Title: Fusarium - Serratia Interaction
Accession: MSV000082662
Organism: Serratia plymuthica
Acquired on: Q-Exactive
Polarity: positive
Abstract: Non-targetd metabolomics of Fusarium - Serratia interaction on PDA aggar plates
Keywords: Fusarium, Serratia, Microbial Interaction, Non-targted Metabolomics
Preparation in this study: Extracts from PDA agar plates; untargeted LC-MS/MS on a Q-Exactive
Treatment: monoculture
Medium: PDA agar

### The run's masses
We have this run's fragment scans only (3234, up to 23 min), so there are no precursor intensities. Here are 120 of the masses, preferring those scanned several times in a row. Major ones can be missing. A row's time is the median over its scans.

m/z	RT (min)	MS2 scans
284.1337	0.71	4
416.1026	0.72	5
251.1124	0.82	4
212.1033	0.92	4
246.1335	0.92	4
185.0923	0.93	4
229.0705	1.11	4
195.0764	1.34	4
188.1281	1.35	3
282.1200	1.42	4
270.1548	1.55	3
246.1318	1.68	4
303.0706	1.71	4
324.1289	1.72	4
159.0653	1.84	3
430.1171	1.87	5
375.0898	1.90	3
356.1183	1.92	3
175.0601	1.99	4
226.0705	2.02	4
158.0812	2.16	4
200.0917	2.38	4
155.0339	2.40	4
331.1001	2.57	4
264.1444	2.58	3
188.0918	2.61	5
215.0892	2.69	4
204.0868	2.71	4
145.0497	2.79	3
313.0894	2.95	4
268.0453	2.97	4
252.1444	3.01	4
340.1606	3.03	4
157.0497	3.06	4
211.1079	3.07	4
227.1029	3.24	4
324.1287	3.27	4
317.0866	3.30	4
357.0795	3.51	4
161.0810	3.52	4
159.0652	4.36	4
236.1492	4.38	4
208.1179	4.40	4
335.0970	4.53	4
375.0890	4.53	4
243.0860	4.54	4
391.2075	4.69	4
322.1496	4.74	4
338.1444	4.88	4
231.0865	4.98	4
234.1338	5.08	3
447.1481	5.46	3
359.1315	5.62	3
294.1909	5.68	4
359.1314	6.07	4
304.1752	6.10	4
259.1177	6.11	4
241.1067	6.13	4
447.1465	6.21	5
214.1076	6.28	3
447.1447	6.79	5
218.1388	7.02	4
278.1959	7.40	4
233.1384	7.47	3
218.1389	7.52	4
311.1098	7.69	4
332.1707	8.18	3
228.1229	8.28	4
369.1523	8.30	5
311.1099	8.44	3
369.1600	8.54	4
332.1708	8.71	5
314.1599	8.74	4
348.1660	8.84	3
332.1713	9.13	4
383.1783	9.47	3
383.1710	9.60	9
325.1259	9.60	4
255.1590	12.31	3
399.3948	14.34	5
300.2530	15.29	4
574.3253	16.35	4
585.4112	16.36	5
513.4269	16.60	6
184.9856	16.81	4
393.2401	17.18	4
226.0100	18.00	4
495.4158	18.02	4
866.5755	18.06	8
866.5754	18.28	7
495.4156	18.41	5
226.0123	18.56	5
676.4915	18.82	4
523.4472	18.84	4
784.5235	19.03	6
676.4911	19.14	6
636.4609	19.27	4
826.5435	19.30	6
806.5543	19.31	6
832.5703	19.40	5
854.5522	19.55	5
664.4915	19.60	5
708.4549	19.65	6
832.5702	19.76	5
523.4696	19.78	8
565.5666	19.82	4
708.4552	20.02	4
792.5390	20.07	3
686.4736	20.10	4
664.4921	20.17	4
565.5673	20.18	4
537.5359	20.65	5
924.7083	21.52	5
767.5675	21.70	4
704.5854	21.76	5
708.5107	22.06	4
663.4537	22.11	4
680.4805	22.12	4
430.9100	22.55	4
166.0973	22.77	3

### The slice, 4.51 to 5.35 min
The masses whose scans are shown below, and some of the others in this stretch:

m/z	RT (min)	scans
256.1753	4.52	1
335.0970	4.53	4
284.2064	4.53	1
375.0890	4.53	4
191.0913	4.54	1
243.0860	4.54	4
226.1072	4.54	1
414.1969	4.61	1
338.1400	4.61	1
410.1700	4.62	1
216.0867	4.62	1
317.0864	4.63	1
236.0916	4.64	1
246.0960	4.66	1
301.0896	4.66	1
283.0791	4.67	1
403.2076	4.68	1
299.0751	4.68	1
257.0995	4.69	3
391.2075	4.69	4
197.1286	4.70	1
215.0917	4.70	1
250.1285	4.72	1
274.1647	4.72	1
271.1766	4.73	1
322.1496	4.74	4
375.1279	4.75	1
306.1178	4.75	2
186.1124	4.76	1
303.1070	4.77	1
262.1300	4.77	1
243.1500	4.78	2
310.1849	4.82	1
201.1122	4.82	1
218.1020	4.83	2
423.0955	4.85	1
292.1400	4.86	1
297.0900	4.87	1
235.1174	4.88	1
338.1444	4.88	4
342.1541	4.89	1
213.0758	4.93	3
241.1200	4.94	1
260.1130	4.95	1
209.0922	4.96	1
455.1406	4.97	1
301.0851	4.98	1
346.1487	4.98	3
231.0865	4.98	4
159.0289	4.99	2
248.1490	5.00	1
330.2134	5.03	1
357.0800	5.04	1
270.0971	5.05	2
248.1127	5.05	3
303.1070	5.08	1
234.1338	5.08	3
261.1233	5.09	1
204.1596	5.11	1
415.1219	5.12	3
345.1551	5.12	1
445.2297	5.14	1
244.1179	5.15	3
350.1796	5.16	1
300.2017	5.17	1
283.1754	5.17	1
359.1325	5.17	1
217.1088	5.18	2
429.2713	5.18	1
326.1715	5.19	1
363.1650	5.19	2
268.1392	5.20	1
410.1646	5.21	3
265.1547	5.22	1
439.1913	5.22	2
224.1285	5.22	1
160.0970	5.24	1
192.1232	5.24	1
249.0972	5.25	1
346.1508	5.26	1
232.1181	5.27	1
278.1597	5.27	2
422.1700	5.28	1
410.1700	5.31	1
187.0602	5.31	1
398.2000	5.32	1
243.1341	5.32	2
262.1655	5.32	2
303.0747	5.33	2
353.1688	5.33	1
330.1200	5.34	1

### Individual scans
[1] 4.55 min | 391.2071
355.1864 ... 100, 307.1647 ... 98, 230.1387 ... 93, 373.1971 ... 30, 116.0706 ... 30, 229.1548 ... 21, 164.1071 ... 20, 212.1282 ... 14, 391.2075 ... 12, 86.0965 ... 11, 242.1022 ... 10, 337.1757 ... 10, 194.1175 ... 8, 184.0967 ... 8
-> Ion C17H31N2O8+, likely [M+H]+ of C17H30N2O8; structure open.
Possible structures for C17H30N2O8 [M+H]+ (probability):
- CC(C)CC(NCC(=O)C(O)C(O)C(O)CO)C(=O)N1CCCC1C(=O)O (in silico) (0.15)
- none of these (0.85)

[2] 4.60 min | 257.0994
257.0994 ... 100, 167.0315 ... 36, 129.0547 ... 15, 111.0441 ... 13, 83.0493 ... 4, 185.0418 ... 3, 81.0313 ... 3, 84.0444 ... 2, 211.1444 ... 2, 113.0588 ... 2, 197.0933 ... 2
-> Ion C10H18NaO6+, likely [M+Na]+ of C10H18O6; structure open.

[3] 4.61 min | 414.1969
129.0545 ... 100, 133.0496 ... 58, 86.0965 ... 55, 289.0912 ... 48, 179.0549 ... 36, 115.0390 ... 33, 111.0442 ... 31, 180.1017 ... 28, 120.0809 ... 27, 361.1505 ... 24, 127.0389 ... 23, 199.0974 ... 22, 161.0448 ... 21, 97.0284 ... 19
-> The ion is C16H32NO11+.

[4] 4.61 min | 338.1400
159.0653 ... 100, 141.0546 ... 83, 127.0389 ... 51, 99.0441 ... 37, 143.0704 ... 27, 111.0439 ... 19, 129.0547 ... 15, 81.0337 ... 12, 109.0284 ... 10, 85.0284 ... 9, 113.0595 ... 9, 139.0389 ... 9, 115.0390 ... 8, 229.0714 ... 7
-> Ranked ion formulas (unconfirmed): C20H20NO4+ 0.36. Small ions: 143.0704 C7H11O3+, 129.0547 C6H9O3+, 115.0390 C5H7O3+, 85.0284 C4H5O2+, 81.0337 C5H5O+.

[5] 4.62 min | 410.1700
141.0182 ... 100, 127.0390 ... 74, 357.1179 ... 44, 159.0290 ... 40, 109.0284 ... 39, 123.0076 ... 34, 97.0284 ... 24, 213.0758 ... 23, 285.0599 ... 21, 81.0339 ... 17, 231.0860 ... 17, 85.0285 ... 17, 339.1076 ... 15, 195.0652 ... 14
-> Small ions: 85.0285 C4H5O2+, 81.0339 C5H5O+.

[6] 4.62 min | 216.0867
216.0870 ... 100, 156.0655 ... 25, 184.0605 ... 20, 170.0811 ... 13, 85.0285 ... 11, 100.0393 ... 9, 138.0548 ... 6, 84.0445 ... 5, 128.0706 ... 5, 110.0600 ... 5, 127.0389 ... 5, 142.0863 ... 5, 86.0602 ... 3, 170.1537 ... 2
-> The ion is C9H14NO5+.

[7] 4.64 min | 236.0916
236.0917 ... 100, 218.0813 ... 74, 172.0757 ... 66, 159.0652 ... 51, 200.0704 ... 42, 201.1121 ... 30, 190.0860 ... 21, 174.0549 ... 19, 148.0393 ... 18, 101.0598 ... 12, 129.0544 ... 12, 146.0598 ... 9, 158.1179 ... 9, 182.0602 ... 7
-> Ion C12H14NO4+, likely [M+H]+ of C12H13NO4; structure open.

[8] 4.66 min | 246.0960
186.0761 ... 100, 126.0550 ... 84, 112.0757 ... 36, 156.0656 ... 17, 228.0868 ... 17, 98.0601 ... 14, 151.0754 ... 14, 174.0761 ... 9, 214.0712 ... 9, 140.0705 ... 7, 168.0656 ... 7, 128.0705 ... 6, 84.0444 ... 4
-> Precursor ion composition C10H16NO6+; no structure assigned.

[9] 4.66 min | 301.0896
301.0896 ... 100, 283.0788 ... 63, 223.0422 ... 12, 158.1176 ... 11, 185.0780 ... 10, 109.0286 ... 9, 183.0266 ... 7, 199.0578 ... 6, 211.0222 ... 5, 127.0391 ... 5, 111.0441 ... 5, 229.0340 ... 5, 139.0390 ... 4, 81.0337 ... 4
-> Ion C11H18NaO8+, likely [M+Na]+ of C11H18O8; structure open.

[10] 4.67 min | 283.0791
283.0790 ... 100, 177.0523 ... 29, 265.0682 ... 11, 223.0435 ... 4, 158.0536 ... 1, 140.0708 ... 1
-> Ion formula probably C11H16NaO7+.

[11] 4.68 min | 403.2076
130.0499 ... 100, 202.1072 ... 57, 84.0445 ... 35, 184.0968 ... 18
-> The ion at 202.1072 would be the monomer if this is a proton-bound dimer. Small ions: 130.0499 C5H8NO3+, 84.0445 C4H6NO+. Possible markers: 84.0445 (glutamate or glutamine fragment).

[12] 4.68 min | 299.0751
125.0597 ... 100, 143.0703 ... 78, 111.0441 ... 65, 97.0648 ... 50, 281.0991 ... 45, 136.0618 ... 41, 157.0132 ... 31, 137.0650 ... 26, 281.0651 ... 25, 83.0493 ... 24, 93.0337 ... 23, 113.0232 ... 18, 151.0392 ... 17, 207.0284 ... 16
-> Ion formula probably C13H15O8+.

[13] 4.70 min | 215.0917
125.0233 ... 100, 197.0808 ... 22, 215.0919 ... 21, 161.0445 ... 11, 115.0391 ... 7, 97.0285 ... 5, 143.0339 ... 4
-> Ion formula probably C10H15O5+.

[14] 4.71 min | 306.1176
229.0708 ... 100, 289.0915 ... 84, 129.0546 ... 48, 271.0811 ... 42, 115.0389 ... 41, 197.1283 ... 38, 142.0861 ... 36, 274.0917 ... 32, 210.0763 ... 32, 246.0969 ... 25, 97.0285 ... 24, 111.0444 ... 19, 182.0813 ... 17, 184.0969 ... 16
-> Ion formula probably C12H20NO8+.

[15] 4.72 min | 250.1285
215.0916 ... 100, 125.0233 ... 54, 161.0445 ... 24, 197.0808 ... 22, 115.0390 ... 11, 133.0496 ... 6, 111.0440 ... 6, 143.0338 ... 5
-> Ion C10H20NO6+, likely [M+NH4]+ of C10H16O6; structure open.

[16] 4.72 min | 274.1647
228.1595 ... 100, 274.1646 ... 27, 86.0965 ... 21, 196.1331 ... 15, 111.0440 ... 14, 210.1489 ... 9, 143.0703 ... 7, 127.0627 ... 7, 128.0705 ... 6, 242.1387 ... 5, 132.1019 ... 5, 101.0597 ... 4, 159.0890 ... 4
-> Ion C13H24NO5+, likely [M+H]+ of C13H23NO5; structure open.

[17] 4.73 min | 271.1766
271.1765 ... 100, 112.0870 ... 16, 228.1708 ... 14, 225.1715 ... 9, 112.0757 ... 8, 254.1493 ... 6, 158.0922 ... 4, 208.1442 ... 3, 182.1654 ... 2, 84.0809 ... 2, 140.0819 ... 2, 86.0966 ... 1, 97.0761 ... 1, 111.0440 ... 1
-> Ion C12H23N4O3+, likely [M+H]+ of C12H22N4O3; structure open.

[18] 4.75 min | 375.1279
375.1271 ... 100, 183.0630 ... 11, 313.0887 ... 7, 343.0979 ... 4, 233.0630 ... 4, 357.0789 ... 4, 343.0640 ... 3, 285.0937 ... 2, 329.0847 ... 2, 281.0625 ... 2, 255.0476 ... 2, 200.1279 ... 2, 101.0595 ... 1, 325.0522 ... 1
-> Mass differences fit C2H6O to 329.0847.

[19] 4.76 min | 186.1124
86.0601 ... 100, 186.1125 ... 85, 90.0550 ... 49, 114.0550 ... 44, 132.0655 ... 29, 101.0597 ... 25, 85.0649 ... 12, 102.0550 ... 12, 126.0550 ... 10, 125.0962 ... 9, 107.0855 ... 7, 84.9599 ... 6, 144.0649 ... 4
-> The ion is C9H16NO3+.

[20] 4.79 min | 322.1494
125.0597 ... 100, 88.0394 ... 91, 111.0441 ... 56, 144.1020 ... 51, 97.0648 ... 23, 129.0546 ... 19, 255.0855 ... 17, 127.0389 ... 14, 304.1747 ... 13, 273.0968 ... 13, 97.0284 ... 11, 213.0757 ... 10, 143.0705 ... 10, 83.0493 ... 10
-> Ion formula probably C13H24NO8+.

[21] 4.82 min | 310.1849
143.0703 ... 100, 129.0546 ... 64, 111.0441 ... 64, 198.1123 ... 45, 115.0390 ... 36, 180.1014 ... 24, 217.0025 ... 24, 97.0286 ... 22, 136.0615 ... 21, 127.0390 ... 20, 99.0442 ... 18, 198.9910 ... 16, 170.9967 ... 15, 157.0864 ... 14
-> Ranked ion formulas (unconfirmed): C13H28NO7+ 0.11. Small ions: 99.0442 C5H7O2+, 97.0286 C5H5O2+.

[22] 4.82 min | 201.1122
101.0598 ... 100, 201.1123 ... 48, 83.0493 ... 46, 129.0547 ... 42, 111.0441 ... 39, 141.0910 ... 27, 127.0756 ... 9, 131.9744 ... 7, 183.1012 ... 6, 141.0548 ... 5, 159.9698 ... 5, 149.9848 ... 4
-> The ion is C10H17O4+.

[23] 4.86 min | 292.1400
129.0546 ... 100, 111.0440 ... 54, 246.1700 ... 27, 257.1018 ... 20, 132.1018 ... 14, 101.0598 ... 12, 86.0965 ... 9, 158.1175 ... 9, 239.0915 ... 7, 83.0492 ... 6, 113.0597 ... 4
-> Ion C12H22NO7+, likely [M+NH4]+ of C12H18O7; structure open.

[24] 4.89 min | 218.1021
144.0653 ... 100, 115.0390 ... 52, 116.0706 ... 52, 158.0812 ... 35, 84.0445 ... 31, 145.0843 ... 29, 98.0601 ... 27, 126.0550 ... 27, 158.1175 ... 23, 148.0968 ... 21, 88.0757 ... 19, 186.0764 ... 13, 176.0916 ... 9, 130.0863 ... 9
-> Ion C9H16NO5+, likely [M+H]+ of C9H15NO5; structure open.
Possible structures for C9H15NO5 [M+H]+ (probability):
- dimethyl (2S)-2-acetamidopentanedioate, COC(=O)CCC(NC(C)=O)C(=O)OC (0.17)
- 2-(propanoylamino)hexanedioic acid, CCC(=O)NC(CCCC(=O)O)C(=O)O (in silico) (0.05)
- none of these (0.78)

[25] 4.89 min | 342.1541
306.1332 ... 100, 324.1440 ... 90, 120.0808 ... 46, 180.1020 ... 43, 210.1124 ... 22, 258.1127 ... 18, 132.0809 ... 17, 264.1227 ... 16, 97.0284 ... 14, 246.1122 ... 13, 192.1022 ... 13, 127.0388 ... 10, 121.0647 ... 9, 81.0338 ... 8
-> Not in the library, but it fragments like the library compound (O=CC(NC(Cc1ccccc1)C(=O)O)C(O)C(O)C(O)CO) offset by +14.0157 = +CH2. 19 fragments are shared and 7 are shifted. Likely C16H23NO7, observed as [M+H]+. Treat the relationship as a lead only.

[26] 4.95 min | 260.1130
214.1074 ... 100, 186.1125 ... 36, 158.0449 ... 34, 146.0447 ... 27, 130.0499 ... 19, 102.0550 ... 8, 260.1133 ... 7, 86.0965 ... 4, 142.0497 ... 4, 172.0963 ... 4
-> Ion C11H18NO6+, likely [M+H]+ of C11H17NO6; structure open.
Possible structures for C11H17NO6 [M+H]+ (probability):
- CC(C)CC(C(=O)O)N1C(=O)COCC1C(=O)O (in silico) (0.06)
- COC(=O)C1OC1C(=O)NC(CC(C)C)C(=O)O (0.04)
- none of these (0.90)

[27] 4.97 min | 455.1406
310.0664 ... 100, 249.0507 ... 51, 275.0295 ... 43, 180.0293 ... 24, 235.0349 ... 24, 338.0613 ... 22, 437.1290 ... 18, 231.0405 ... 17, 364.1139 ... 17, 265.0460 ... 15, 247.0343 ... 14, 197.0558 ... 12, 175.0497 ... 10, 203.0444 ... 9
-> Ranked ion formulas (unconfirmed): C18H23N4O10+ 0.64; C20H28N2O6PS+ 0.08. Top candidate: [M+H]+ of C18H22N4O10. Mass differences fit H2O to 437.1290.

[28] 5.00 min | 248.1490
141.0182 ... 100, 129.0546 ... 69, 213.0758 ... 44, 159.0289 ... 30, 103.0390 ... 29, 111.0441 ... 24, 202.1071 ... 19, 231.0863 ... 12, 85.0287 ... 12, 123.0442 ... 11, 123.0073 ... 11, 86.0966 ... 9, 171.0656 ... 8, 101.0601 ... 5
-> Ion formula probably C11H22NO5+.

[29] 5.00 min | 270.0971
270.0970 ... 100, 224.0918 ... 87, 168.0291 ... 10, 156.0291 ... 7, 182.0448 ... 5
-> Ion C12H16NO6+, likely [M+H]+ of C12H15NO6; structure open.
Possible structures for C12H15NO6 [M+H]+ (probability):
- CC(C)CC(NC(=O)c1ccc(C(=O)O)o1)C(=O)O (in silico) (0.09)
- CC(C)CC(C(=O)O)N1C(=O)C=C(C(=O)O)CC1=O (0.07)
- CC(C)CC(NC(=O)c1cc(=O)c(O)co1)C(=O)O (in silico) (0.07)
- none of these (0.77)

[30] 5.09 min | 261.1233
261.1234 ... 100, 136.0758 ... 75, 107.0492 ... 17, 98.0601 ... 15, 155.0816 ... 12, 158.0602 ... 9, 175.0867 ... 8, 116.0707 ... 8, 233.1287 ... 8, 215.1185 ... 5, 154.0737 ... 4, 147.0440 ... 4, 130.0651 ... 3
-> Level 3: C14H16N2O3 | [M+H]+ | cyclo(tyrosyl-prolyl) or isomer | O=C1C(Cc2ccc(O)cc2)N=C(O)C2CCCN12

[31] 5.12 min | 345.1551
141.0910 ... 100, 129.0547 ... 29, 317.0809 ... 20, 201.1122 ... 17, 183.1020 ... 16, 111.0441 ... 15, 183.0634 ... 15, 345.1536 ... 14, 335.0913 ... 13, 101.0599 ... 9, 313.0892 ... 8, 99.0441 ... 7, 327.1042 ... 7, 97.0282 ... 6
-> Ion formula probably C16H25O8+. Another ion of the same compound would help confirm this.

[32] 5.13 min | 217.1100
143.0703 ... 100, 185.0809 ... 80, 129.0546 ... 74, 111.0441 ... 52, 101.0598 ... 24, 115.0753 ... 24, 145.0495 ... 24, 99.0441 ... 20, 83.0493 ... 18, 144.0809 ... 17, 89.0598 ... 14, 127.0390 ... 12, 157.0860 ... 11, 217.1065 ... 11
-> Ion formula probably C10H17O5+.

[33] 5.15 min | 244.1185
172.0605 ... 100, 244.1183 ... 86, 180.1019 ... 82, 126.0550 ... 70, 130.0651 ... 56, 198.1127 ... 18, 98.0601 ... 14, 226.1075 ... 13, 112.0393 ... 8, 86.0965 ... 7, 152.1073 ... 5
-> Ion formula probably C11H18NO5+.

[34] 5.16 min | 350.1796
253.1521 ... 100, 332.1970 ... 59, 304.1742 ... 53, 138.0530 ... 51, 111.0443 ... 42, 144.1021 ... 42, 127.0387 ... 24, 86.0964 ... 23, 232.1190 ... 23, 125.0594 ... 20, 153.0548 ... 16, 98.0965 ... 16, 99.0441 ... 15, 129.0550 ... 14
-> Mass differences fit CH2O2 to 304.1742. Small ions: 153.0548 C8H9O3+, 144.1021 C7H14NO2+, 111.0443 C6H7O2+, 98.0965 C6H12N+, 86.0964 C5H12N+. Possible markers: 86.0964 (leucine or isoleucine immonium).

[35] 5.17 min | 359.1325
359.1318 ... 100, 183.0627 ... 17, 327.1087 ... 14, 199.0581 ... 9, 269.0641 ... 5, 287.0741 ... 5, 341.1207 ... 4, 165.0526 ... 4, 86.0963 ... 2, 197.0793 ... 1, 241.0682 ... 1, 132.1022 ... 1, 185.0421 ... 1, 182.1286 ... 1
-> Mass differences fit H2O to 341.1207. Small ions: 132.1022 C6H14NO2+, 86.0963 C5H12N+.

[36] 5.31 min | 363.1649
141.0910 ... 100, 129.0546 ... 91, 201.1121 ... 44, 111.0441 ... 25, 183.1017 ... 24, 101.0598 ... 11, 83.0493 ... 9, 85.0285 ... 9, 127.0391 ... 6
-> The ion is C16H27O9+.

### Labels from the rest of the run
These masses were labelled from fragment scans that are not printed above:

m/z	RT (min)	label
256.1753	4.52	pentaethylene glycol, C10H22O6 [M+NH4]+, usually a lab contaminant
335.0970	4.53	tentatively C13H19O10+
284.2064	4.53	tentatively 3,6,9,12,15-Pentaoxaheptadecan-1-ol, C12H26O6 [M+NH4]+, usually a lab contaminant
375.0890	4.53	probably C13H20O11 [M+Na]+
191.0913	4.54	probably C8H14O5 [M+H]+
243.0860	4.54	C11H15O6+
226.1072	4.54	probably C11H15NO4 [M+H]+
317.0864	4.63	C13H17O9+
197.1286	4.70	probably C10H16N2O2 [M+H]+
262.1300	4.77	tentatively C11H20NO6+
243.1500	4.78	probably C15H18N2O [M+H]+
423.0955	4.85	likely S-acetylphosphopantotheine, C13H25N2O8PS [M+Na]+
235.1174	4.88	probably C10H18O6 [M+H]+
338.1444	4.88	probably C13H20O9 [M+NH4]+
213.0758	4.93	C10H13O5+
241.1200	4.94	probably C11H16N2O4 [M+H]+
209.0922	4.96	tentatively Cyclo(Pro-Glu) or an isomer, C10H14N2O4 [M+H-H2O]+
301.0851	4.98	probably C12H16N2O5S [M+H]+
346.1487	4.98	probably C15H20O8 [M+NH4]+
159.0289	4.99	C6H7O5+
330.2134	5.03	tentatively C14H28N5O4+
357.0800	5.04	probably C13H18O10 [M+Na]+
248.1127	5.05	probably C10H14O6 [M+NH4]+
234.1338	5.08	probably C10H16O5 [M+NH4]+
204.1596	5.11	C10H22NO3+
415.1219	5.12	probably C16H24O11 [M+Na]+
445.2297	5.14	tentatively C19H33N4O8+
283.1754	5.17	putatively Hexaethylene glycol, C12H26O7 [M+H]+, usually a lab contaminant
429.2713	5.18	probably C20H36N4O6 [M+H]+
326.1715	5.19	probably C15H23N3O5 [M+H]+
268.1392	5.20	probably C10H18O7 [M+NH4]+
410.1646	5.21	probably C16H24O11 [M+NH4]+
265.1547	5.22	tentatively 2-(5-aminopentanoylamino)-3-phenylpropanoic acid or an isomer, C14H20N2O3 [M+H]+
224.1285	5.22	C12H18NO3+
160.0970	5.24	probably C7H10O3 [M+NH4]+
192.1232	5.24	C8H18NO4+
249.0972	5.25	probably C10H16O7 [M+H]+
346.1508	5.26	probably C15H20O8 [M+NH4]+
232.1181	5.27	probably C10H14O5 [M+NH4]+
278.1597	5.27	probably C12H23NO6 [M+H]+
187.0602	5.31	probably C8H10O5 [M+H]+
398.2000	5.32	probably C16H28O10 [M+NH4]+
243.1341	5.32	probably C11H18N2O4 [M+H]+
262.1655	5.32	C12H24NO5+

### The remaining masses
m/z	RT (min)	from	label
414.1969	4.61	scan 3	C16H32NO11+
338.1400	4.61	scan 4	no label
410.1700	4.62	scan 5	no label
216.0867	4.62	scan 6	C9H14NO5+
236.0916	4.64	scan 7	probably C12H13NO4 [M+H]+
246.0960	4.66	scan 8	C10H16NO6+
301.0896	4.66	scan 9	probably C11H18O8 [M+Na]+
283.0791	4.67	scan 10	tentatively C11H16NaO7+
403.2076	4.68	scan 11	no label
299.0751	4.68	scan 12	tentatively C13H15O8+
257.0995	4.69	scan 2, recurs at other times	probably C10H18O6 [M+Na]+ (perhaps background, or a peak's tail)
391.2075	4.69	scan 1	probably C17H30N2O8 [M+H]+
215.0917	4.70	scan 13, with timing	probably [M+H-H2O]+ of the molecule that gives 250.1285 (C10H16O6)
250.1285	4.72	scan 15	probably C10H16O6 [M+NH4]+
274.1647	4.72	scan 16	probably C13H23NO5 [M+H]+
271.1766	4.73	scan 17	probably C12H22N4O3 [M+H]+
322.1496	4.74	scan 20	tentatively C13H24NO8+
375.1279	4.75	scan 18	no label
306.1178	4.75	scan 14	tentatively C12H20NO8+
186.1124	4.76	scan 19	C9H16NO3+
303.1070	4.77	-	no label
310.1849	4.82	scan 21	no label
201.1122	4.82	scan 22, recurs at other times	C10H17O4+ (perhaps background, or a peak's tail)
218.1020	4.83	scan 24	probably C9H15NO5 [M+H]+
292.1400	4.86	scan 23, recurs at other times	probably C12H18O7 [M+NH4]+ (perhaps background, or a peak's tail)
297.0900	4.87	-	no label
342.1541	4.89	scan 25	probably C16H23NO7 [M+H]+
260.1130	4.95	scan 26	probably C11H17NO6 [M+H]+
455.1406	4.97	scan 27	no label
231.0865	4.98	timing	probably [M+H]+ of the molecule that gives 248.1127 (C10H14O6)
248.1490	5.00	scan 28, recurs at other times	tentatively C11H22NO5+ (perhaps background, or a peak's tail)
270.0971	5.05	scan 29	probably C12H15NO6 [M+H]+
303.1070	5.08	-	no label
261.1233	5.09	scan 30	tentatively cyclo(tyrosyl-prolyl) or an isomer, C14H16N2O3 [M+H]+
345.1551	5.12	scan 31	tentatively C16H25O8+
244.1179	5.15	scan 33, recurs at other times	tentatively C11H18NO5+ (perhaps background, or a peak's tail)
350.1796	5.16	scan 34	no label
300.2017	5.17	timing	probably [M+NH4]+ of the molecule that gives 283.1754 (putatively Hexaethylene glycol), usually a lab contaminant
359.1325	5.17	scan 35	no label
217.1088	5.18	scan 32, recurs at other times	tentatively C10H17O5+ (perhaps background, or a peak's tail)
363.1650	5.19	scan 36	C16H27O9+
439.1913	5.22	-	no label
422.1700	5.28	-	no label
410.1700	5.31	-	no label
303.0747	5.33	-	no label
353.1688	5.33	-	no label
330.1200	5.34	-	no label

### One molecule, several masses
- At 4.72 min, 2 masses probably come from one molecule, C10H16O6: 250.1285 [M+NH4]+ and 215.0917 [M+H-H2O]+.
- At 5.05 min, 2 masses probably come from one molecule, C10H14O6: 248.1127 [M+NH4]+ and 231.0865 [M+H]+.
- At 5.17 min, 2 masses probably come from one molecule, putatively Hexaethylene glycol (C12H26O7), usually a lab contaminant: 283.1754 [M+H]+ and 300.2017 [M+NH4]+.